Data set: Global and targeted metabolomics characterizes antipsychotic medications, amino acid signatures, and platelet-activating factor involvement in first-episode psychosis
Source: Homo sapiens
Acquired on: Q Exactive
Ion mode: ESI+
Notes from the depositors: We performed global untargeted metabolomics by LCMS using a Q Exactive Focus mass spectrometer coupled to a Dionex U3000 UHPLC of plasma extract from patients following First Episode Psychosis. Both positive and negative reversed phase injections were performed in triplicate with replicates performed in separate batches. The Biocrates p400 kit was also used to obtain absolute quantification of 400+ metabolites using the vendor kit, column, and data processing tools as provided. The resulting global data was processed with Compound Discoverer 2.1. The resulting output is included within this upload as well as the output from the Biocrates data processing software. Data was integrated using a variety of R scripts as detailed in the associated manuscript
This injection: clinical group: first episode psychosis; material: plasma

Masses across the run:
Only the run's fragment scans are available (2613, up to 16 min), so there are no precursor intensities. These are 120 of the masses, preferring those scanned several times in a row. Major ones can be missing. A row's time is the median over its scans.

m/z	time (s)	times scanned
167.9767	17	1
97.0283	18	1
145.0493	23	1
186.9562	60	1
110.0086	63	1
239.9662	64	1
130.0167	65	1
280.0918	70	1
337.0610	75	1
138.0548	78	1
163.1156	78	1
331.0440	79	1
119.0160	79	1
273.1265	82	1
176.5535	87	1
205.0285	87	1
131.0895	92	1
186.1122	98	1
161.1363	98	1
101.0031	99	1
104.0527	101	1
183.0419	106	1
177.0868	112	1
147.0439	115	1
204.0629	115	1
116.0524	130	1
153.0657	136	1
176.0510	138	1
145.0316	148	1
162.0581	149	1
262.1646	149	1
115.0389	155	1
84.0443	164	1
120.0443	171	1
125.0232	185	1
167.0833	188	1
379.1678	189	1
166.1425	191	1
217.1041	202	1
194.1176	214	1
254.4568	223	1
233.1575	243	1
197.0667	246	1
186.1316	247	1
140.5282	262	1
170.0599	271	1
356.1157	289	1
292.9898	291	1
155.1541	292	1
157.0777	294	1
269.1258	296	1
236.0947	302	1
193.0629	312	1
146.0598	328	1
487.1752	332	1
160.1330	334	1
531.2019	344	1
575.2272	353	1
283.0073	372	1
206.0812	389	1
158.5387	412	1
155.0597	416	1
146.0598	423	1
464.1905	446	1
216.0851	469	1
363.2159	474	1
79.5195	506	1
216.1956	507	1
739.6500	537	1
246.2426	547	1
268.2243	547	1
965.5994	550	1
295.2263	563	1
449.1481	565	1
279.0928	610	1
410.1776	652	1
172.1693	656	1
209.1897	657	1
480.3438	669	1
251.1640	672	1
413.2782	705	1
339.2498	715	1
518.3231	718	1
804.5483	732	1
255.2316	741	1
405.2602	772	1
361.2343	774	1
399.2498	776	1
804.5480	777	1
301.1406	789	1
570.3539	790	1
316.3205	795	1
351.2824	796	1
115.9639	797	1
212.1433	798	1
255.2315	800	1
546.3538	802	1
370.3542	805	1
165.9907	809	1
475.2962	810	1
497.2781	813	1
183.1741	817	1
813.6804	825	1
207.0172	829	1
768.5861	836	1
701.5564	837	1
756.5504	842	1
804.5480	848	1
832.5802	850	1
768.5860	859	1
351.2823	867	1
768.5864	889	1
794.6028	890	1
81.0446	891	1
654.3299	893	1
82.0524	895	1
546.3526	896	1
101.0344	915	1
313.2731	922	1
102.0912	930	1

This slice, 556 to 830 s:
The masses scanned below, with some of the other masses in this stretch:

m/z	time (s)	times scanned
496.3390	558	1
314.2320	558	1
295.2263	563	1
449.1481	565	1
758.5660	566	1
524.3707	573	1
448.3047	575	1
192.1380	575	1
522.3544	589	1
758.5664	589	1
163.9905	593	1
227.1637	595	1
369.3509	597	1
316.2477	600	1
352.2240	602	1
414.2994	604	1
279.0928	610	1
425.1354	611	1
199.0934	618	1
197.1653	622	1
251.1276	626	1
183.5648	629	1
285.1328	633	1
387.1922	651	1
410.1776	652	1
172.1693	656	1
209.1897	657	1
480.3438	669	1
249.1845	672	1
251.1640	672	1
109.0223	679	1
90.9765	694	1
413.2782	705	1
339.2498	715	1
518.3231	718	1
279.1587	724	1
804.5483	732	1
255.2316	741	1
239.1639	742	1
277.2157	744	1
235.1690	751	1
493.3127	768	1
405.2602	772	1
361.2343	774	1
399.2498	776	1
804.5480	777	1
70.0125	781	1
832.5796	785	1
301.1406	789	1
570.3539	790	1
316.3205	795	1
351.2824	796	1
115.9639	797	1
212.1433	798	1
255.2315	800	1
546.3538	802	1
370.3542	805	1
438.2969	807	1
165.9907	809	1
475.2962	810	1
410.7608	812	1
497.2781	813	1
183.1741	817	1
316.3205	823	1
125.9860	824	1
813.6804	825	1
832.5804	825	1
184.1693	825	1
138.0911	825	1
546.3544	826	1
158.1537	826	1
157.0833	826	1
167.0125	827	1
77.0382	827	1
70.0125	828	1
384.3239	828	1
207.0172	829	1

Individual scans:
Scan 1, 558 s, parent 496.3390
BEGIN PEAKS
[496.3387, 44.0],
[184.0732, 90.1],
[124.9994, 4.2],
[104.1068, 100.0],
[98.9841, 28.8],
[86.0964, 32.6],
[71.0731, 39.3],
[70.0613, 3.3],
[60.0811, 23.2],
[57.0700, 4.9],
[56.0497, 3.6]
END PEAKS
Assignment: [M+H]+ of LPC 16:0, C24H50NO7P (rule-based lipid annotation).
Annotated peaks: m/z 57.0700 C4H9+; m/z 60.0811 C3H10N+; m/z 86.0964 C5H12N+; m/z 98.9841 H4O4P+; m/z 104.1068 C5H14NO+; m/z 124.9994 C2H6O4P+; m/z 184.0732 C5H15NO4P+; m/z 496.3387 C24H51NO7P+ (precursor)

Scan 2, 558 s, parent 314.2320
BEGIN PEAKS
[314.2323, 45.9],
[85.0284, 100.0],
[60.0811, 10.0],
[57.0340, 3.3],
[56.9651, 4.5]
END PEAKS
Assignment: The ion is C17H32NO4+. Estimated probability 0.93. Likely class: Fatty Acyls.
Annotated peaks: m/z 60.0811 C3H10N+; m/z 85.0284 C4H5O2+; m/z 314.2323 C17H32NO4+ (precursor)

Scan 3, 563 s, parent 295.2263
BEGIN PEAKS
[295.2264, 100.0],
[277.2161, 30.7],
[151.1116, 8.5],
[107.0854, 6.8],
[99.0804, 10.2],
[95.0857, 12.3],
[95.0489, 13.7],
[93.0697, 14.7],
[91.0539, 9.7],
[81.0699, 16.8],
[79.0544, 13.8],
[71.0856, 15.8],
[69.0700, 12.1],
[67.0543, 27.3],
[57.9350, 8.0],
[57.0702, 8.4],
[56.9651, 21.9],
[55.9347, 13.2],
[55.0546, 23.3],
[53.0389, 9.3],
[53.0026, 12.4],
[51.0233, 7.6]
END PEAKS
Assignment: Likely formula C18H30O3 ([M+H]+, ion C18H31O3+). Estimated probability 0.97.
Annotated peaks: m/z 51.0233 C4H3+; m/z 53.0026 C3HO+; m/z 53.0389 C4H5+; m/z 55.0546 C4H7+; m/z 57.0702 C4H9+; m/z 67.0543 C5H7+; m/z 69.0700 C5H9+; m/z 71.0856 C5H11+; m/z 79.0544 C6H7+; m/z 81.0699 C6H9+; m/z 91.0539 C7H7+; m/z 93.0697 C7H9+; m/z 95.0489 C6H7O+; m/z 95.0857 C7H11+; m/z 99.0804 C6H11O+ (loss of C12H20O2); m/z 107.0854 C8H11+ (loss of C10H20O3); m/z 151.1116 C10H15O+ (loss of C8H16O2); m/z 277.2161 C18H29O2+ (loss of H2O); m/z 295.2264 C18H31O3+ (precursor)

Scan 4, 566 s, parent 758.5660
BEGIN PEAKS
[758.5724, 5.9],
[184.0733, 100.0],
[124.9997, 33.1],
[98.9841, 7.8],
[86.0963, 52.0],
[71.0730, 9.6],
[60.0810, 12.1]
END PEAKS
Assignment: Lipid: PC 34:2 (C42H80NO8P, [M+H]+).
Annotated peaks: m/z 60.0810 C3H10N+; m/z 86.0963 C5H12N+; m/z 98.9841 H4O4P+; m/z 124.9997 C2H6O4P+; m/z 184.0733 C5H15NO4P+; m/z 758.5724 C42H81NO8P+ (precursor)

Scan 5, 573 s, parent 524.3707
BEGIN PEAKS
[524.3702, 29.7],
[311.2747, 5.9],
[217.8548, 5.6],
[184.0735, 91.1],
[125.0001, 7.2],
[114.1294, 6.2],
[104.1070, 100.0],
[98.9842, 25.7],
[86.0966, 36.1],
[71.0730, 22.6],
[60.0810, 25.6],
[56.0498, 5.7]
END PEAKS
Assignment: [M+H]+ of LPC 18:0, C26H54NO7P (rule-based lipid annotation).
Annotated peaks: m/z 56.0498 C3H6N+; m/z 60.0810 C3H10N+; m/z 86.0966 C5H12N+; m/z 98.9842 H4O4P+; m/z 104.1070 C5H14NO+; m/z 125.0001 C2H6O4P+; m/z 184.0735 C5H15NO4P+; m/z 524.3702 C26H55NO7P+ (precursor)

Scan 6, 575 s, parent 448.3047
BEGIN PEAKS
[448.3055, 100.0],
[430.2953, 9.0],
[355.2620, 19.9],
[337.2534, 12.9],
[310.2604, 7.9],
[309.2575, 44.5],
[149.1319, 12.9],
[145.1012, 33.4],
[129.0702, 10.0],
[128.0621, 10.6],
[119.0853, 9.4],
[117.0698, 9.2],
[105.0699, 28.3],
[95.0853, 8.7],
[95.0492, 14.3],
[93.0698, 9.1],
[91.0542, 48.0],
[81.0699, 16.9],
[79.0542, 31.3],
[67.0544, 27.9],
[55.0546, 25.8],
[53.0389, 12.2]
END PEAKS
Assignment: The ion is C26H42NO5+. Estimated probability 0.99.
Annotated peaks: m/z 53.0389 C4H5+; m/z 55.0546 C4H7+; m/z 67.0544 C5H7+; m/z 79.0542 C6H7+; m/z 81.0699 C6H9+; m/z 91.0542 C7H7+; m/z 93.0698 C7H9+; m/z 95.0492 C6H7O+; m/z 95.0853 C7H11+; m/z 105.0699 C8H9+; m/z 117.0698 C9H9+; m/z 119.0853 C9H11+; m/z 128.0621 C10H8+•; m/z 129.0702 C10H9+; m/z 145.1012 C11H13+; m/z 149.1319 C11H17+; m/z 309.2575 C23H33+ (loss of C3H9NO5); m/z 337.2534 C24H33O+; m/z 355.2620 C24H35O2+ (loss of C2H7NO3); m/z 430.2953 C26H40NO4+ (loss of H2O); m/z 448.3055 C26H42NO5+ (precursor)

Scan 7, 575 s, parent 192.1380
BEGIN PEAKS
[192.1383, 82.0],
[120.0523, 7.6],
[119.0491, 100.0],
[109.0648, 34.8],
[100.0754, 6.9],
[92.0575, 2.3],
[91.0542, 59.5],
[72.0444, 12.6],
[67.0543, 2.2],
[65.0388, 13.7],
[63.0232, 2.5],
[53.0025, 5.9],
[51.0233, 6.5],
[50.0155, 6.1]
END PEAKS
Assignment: C12H17NO, seen as [M+H]+. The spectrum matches DEET, CCN(CC)C(=O)c1cccc(C)c1 (MSI level 2).
Annotated peaks: m/z 65.0388 C5H5+ (loss of C7H13NO); m/z 72.0444 C3H6NO+ (loss of C9H12); m/z 91.0542 C7H7+ (piece *c1cccc(C)c1); m/z 100.0754 C5H10NO+ (piece *C(=O)N(CC)CC); m/z 109.0648 C7H9O+ (loss of C5H9N); m/z 119.0491 C8H7O+ (piece *C(=O)c1cccc(C)c1); m/z 192.1383 C12H18NO+ (precursor)

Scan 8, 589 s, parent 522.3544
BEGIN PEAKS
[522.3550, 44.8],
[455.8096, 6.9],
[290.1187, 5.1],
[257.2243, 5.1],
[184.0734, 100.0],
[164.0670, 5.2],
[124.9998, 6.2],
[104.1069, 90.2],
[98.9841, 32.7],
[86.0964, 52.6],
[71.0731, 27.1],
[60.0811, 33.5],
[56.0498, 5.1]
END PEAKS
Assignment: LPC 18:1, C26H52NO7P, [M+H]+; lysophosphatidylcholine by its class-specific fragments. Double-bond position and branching are not determined.
Annotated peaks: m/z 56.0498 C3H6N+; m/z 60.0811 C3H10N+; m/z 86.0964 C5H12N+; m/z 98.9841 H4O4P+; m/z 104.1069 C5H14NO+; m/z 124.9998 C2H6O4P+; m/z 184.0734 C5H15NO4P+; m/z 522.3550 C26H53NO7P+ (precursor)

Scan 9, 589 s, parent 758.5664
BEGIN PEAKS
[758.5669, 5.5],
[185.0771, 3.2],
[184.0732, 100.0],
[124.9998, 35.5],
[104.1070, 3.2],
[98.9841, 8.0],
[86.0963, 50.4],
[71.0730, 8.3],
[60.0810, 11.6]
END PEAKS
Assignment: Level 3: PC 34:2 | C42H80NO8P | [M+H]+. Sum composition; the individual chains are not resolved.
Annotated peaks: m/z 60.0810 C3H10N+; m/z 86.0963 C5H12N+; m/z 98.9841 H4O4P+; m/z 124.9998 C2H6O4P+; m/z 184.0732 C5H15NO4P+; m/z 758.5669 C42H81NO8P+ (precursor)

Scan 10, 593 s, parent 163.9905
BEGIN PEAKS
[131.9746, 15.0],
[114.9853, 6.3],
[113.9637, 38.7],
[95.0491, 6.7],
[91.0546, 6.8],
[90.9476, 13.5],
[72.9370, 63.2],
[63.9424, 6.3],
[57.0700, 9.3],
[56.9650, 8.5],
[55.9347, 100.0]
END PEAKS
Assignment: Likely inorganic or metal-containing ion. Estimated probability 0.80.

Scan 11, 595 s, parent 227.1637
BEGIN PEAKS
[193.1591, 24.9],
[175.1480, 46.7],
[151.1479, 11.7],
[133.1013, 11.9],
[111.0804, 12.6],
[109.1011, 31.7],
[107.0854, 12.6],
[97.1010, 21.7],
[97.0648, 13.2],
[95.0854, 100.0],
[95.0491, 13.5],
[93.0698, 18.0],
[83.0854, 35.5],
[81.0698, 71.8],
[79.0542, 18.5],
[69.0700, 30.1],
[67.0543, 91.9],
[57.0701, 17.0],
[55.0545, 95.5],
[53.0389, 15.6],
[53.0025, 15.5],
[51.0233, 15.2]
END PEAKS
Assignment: The ion is C13H23O3+. Estimated probability 1.00.
Annotated peaks: m/z 51.0233 C4H3+ (loss of C9H20O3); m/z 53.0025 C3HO+ (loss of C10H22O2); m/z 53.0389 C4H5+ (loss of C9H18O3); m/z 55.0545 C4H7+ (loss of C9H16O3); m/z 57.0701 C4H9+ (loss of C9H14O3); m/z 67.0543 C5H7+ (loss of C8H16O3); m/z 69.0700 C5H9+ (loss of C8H14O3); m/z 79.0542 C6H7+ (loss of C7H16O3); m/z 81.0698 C6H9+ (loss of C7H14O3); m/z 83.0854 C6H11+ (loss of C7H12O3); m/z 93.0698 C7H9+ (loss of C6H14O3); m/z 95.0491 C6H7O+ (loss of C7H16O2); m/z 95.0854 C7H11+ (loss of C6H12O3); m/z 97.0648 C6H9O+ (loss of C7H14O2); m/z 97.1010 C7H13+ (loss of C6H10O3); m/z 107.0854 C8H11+ (loss of C5H12O3); m/z 109.1011 C8H13+ (loss of C5H10O3); m/z 111.0804 C7H11O+ (loss of C6H12O2); m/z 133.1013 C10H13+; m/z 151.1479 C11H19+ (loss of C2H4O3)

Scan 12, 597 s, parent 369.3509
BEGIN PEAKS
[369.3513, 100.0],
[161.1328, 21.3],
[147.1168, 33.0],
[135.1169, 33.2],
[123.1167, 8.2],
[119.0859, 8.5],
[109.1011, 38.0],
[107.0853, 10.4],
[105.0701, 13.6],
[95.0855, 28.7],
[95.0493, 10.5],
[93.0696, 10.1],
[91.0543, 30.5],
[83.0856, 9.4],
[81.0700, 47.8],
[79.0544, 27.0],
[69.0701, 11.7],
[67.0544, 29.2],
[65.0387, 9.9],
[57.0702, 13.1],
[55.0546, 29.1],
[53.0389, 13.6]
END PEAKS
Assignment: The ion is C27H45+. Estimated probability 1.00.
Possible structures (probability): Cholestan-3-One, CC(C)CCCC(C)C1CCC2C3CCC4CC(=O)CCC4(C)C3CCC12C as [M+H-H2O]+ 0.18; 5-beta-cholestan-3-beta,6-beta-diol, CC(C)CCCC(C)C1CCC2C3CC(O)C4CC(O)CCC4(C)C3CCC12C as [M+H-2H2O]+ 0.07; 5beta-cholestane-3alpha,7alpha-diol, CC(C)CCCC(C)C1CCC2C3C(O)CC4CC(O)CCC4(C)C3CCC12C as [M+H-2H2O]+ 0.06; 5alpha-Hydroxycholesterol, CC(C)CCCC(C)C1CCC2C3CCC4(O)CC(O)CCC4(C)C3CCC12C as [M+H-2H2O]+ 0.06; CC(C)CCCC(C)C1CCC2C3CCC4CC(O)CC(O)C4(C)C3CCC12C as [M+H-2H2O]+ 0.05; not listed 0.58
Annotated peaks: m/z 53.0389 C4H5+; m/z 55.0546 C4H7+; m/z 57.0702 C4H9+; m/z 65.0387 C5H5+; m/z 67.0544 C5H7+; m/z 69.0701 C5H9+; m/z 79.0544 C6H7+; m/z 81.0700 C6H9+; m/z 83.0856 C6H11+; m/z 91.0543 C7H7+; m/z 93.0696 C7H9+; m/z 95.0855 C7H11+; m/z 105.0701 C8H9+; m/z 107.0853 C8H11+; m/z 109.1011 C8H13+; m/z 119.0859 C9H11+; m/z 123.1167 C9H15+; m/z 135.1169 C10H15+; m/z 147.1168 C11H15+; m/z 161.1328 C12H17+; m/z 369.3513 C27H45+ (precursor)

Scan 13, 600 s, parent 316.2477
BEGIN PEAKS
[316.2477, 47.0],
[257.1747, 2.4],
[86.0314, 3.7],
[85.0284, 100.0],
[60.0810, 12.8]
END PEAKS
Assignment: CAR 10:0, C17H33NO4, [M+H]+ (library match). Branching and the place of the chain on the backbone are not determined.
Annotated peaks: m/z 60.0810 C3H10N+; m/z 85.0284 C4H5O2+; m/z 316.2477 C17H34NO4+ (precursor)

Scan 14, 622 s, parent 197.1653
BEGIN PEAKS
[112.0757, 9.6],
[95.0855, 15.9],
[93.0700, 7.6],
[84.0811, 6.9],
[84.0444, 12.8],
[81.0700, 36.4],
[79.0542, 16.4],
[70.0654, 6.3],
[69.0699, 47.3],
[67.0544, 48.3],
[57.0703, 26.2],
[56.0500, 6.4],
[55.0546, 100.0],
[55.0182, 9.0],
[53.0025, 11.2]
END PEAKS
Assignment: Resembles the [M+H]+ spectrum of Rilmenidine (C1COC(NC(C2CC2)C2CC2)=N1, m/z 181.1335); the precursor differs by +CH4. Likely C11H20N2O, observed as [M+H]+. The scaffold is a hypothesis.
Annotated peaks: m/z 55.0546 C4H7+ (loss of C7H14N2O); m/z 56.0500 C3H6N+ (loss of C8H15NO); m/z 57.0703 C4H9+ (loss of C7H12N2O); m/z 67.0544 C5H7+ (loss of C6H14N2O); m/z 69.0699 C5H9+ (loss of C6H12N2O); m/z 79.0542 C6H7+ (loss of C5H14N2O); m/z 81.0700 C6H9+ (loss of C5H12N2O); m/z 93.0700 C7H9+ (loss of C4H12N2O); m/z 95.0855 C7H11+ (loss of C4H10N2O)

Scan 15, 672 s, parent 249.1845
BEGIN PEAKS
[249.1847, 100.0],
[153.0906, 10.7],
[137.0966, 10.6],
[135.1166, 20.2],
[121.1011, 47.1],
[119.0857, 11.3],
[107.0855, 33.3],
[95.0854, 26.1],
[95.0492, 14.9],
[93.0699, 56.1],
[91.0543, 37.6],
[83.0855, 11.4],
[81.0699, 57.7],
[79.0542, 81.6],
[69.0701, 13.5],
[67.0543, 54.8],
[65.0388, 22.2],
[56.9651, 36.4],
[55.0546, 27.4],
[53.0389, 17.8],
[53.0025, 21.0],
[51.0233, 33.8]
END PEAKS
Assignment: The ion is C16H25O2+. Estimated probability 0.99.
Annotated peaks: m/z 51.0233 C4H3+ (loss of C12H22O2); m/z 53.0025 C3HO+ (loss of C13H24O); m/z 53.0389 C4H5+ (loss of C12H20O2); m/z 55.0546 C4H7+ (loss of C12H18O2); m/z 65.0388 C5H5+ (loss of C11H20O2); m/z 67.0543 C5H7+ (loss of C11H18O2); m/z 69.0701 C5H9+ (loss of C11H16O2); m/z 79.0542 C6H7+ (loss of C10H18O2); m/z 81.0699 C6H9+ (loss of C10H16O2); m/z 83.0855 C6H11+ (loss of C10H14O2); m/z 91.0543 C7H7+ (loss of C9H18O2); m/z 93.0699 C7H9+ (loss of C9H16O2); m/z 95.0492 C6H7O+ (loss of C10H18O); m/z 95.0854 C7H11+ (loss of C9H14O2); m/z 107.0855 C8H11+ (loss of C8H14O2); m/z 119.0857 C9H11+ (loss of C7H14O2); m/z 121.1011 C9H13+ (loss of C7H12O2); m/z 135.1166 C10H15+ (loss of C6H10O2); m/z 137.0966 C9H13O+ (loss of C7H12O); m/z 153.0906 C9H13O2+ (loss of C7H12); m/z 249.1847 C16H25O2+ (precursor)

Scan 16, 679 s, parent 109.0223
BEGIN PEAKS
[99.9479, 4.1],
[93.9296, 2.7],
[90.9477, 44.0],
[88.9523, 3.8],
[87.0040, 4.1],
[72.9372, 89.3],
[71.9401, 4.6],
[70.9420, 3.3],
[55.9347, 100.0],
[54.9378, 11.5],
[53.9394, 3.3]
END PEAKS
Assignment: Likely inorganic or metal-containing ion. Estimated probability 0.80.

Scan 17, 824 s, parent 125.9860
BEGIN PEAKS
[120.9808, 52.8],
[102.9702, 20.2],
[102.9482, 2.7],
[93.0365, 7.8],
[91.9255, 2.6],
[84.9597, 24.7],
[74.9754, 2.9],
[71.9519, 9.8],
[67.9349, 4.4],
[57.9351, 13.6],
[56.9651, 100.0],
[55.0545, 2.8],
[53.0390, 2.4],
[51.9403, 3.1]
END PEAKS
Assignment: Likely inorganic or metal-containing ion. Estimated probability 0.80.

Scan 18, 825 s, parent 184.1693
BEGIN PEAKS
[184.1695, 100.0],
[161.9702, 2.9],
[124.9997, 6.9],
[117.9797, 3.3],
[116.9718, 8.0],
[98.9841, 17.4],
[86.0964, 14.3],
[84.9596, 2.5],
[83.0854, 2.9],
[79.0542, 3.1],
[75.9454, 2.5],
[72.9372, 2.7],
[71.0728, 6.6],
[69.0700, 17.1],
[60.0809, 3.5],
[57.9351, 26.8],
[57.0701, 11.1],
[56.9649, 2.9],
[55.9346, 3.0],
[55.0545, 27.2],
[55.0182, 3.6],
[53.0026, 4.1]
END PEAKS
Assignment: Ion formula probably C11H22NO+. Estimated probability 0.71.
Annotated peaks: m/z 53.0026 C3HO+; m/z 55.0182 C3H3O+ (loss of C8H19N); m/z 55.0545 C4H7+ (loss of C7H15NO); m/z 57.0701 C4H9+ (loss of C7H13NO); m/z 60.0809 C3H10N+ (loss of C8H12O); m/z 69.0700 C5H9+ (loss of C6H13NO); m/z 79.0542 C6H7+; m/z 83.0854 C6H11+ (loss of C5H11NO); m/z 86.0964 C5H12N+ (loss of C6H10O); m/z 184.1695 C11H22NO+ (precursor)

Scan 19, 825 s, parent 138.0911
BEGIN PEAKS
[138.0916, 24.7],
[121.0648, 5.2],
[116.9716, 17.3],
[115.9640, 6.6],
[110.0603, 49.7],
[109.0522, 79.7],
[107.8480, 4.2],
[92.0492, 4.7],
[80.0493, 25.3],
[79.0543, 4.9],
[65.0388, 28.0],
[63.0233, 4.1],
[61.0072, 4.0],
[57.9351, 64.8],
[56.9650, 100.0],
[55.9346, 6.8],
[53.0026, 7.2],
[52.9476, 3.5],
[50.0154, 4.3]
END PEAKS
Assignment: The ion is C8H12NO+. Estimated probability 0.98.
Annotated peaks: m/z 53.0026 C3HO+ (loss of C5H11N); m/z 63.0233 C5H3+ (loss of C3H9NO); m/z 65.0388 C5H5+ (loss of C3H7NO); m/z 79.0543 C6H7+ (loss of C2H5NO); m/z 80.0493 C5H6N+ (loss of C3H6O); m/z 92.0492 C6H6N+ (loss of C2H6O); m/z 109.0522 C6H7NO+•; m/z 110.0603 C6H8NO+ (loss of C2H4); m/z 121.0648 C8H9O+ (loss of NH3); m/z 138.0916 C8H12NO+ (precursor)

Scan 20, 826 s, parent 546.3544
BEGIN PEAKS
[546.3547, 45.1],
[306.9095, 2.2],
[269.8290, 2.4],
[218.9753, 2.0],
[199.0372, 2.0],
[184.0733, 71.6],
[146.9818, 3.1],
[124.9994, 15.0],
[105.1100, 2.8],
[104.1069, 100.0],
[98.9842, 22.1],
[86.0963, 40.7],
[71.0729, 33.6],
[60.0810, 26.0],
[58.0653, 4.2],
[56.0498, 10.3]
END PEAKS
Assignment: Tentatively the lipid LPC 20:3 (C28H52NO7P, [M+H]+). Estimated probability 0.62.
Annotated peaks: m/z 56.0498 C3H6N+; m/z 58.0653 C3H8N+; m/z 60.0810 C3H10N+; m/z 86.0963 C5H12N+; m/z 98.9842 H4O4P+; m/z 104.1069 C5H14NO+; m/z 124.9994 C2H6O4P+; m/z 184.0733 C5H15NO4P+; m/z 546.3547 C28H53NO7P+ (precursor)

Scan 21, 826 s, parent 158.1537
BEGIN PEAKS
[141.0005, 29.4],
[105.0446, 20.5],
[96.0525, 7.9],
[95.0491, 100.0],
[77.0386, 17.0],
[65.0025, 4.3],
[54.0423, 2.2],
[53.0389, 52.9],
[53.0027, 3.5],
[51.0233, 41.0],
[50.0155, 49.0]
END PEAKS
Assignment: No formula scored well. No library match.

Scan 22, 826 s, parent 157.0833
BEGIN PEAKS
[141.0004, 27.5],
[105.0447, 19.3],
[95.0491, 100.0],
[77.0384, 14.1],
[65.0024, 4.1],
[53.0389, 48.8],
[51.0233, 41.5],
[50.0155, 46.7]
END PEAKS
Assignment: Ranked ion formulas (unconfirmed): C6H14NaO3+, score 0.13. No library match.

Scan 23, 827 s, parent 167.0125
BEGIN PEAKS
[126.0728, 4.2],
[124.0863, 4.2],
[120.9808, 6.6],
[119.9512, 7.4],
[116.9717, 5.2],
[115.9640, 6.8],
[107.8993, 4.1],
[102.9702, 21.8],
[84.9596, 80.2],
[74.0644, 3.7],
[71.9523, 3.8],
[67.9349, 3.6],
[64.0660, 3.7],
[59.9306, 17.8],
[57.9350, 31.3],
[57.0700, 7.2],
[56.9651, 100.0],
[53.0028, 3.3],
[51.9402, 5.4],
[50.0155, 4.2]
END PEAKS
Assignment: Likely inorganic or metal-containing ion. Estimated probability 0.80.

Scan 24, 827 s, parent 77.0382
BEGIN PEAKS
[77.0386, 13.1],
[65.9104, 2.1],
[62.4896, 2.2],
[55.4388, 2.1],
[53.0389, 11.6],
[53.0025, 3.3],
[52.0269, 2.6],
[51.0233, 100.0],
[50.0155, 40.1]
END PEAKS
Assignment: Ion formula probably C6H5+. Possibly formed in the source. Estimated probability 0.67.
Annotated peaks: m/z 50.0155 C4H2+•; m/z 51.0233 C4H3+ (loss of C2H2); m/z 77.0386 C6H5+ (precursor)

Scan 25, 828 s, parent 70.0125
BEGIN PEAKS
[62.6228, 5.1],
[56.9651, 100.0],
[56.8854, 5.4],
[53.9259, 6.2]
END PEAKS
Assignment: Likely inorganic or metal-containing ion. This scan alone may not settle the call. Estimated probability 0.78.

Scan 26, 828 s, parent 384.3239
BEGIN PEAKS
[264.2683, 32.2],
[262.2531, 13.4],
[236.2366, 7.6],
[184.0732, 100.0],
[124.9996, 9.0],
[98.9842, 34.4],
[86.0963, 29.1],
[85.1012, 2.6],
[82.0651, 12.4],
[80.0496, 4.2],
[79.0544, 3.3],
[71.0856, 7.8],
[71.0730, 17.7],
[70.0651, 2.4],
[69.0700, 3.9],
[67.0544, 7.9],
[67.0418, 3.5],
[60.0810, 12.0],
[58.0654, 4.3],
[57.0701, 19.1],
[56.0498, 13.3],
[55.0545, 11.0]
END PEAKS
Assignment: Small ions: 86.0963 C5H12N+, 82.0651 C5H8N+, 71.0856 C5H11+, 67.0544 C5H7+, 60.0810 C3H10N+, 57.0701 C4H9+, 56.0498 C3H6N+, 55.0545 C4H7+. No formula scored well. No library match.

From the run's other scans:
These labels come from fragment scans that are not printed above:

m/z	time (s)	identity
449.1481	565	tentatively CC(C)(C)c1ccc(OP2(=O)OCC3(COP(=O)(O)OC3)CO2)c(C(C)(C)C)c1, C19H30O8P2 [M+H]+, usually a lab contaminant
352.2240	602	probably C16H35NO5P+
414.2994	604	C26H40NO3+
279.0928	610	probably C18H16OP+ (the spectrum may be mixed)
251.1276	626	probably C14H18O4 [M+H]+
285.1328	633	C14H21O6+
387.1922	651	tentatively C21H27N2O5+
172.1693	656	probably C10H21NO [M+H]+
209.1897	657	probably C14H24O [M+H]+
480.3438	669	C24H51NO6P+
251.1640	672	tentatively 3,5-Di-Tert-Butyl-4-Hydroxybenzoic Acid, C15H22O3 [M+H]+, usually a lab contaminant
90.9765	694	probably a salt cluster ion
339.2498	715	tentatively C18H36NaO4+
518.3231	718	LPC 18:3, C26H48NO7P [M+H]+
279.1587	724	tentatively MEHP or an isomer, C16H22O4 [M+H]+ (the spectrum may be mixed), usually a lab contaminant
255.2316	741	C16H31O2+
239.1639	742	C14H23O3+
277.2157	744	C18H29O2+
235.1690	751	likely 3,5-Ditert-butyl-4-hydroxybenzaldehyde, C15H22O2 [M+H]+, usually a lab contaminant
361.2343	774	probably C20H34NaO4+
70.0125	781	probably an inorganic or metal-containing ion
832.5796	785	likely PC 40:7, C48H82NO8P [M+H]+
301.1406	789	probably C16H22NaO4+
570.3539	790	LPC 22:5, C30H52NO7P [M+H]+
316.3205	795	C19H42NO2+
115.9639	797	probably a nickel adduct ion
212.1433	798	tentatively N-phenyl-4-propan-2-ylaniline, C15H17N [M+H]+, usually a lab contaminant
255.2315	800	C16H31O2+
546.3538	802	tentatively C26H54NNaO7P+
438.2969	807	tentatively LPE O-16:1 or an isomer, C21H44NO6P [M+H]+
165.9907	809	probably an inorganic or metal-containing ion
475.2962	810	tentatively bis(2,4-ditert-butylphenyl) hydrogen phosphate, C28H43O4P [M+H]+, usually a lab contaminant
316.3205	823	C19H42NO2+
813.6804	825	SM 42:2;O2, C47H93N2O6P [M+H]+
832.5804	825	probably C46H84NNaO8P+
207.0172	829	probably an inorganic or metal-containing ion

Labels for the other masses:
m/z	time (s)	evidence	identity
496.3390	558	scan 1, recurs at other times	LPC 16:0, C24H50NO7P [M+H]+ (perhaps background, or a peak's tail)
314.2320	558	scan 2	C17H32NO4+
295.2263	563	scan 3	probably C18H30O3 [M+H]+
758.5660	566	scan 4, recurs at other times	PC 34:2, C42H80NO8P [M+H]+ (perhaps background, or a peak's tail)
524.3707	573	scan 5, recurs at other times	LPC 18:0, C26H54NO7P [M+H]+ (perhaps background, or a peak's tail)
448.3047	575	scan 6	C26H42NO5+
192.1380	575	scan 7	putatively DEET, C12H17NO [M+H]+
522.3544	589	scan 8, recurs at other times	LPC 18:1, C26H52NO7P [M+H]+ (perhaps background, or a peak's tail)
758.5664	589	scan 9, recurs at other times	PC 34:2, C42H80NO8P [M+H]+ (perhaps background, or a peak's tail)
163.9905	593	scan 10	probably an inorganic or metal-containing ion
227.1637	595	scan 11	C13H23O3+
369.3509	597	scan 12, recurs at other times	C27H45+ (perhaps background, or a peak's tail)
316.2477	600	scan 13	putatively CAR 10:0, C17H33NO4 [M+H]+
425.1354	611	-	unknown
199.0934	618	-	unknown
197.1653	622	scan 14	probably C11H20N2O [M+H]+
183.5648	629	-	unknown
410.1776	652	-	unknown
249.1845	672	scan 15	C16H25O2+
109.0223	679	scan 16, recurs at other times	probably an inorganic or metal-containing ion (perhaps background, or a peak's tail)
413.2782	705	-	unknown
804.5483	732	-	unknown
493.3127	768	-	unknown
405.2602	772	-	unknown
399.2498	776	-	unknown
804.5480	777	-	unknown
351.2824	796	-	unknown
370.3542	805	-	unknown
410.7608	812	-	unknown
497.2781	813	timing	probably [M+Na]+ of the molecule that gives 475.2962 (C28H43O4P), usually a lab contaminant
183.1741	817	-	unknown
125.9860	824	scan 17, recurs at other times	probably an inorganic or metal-containing ion (perhaps background, or a peak's tail)
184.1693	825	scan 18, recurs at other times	tentatively C11H22NO+ (perhaps background, or a peak's tail)
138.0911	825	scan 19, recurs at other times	C8H12NO+ (perhaps background, or a peak's tail)
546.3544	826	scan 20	tentatively LPC 20:3, C28H52NO7P [M+H]+
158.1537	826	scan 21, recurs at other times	unknown (perhaps background, or a peak's tail)
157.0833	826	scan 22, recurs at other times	unknown (perhaps background, or a peak's tail)
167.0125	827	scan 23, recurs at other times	probably an inorganic or metal-containing ion (perhaps background, or a peak's tail)
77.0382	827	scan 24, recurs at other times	tentatively C6H5+ (perhaps background, or a peak's tail)
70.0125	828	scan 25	probably an inorganic or metal-containing ion
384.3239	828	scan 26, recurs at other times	unknown (perhaps background, or a peak's tail)

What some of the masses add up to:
- At 810 s, 2 masses probably come from one molecule, tentatively bis(2,4-ditert-butylphenyl) hydrogen phosphate (C28H43O4P), usually a lab contaminant: 475.2962 [M+H]+ and 497.2781 [M+Na]+.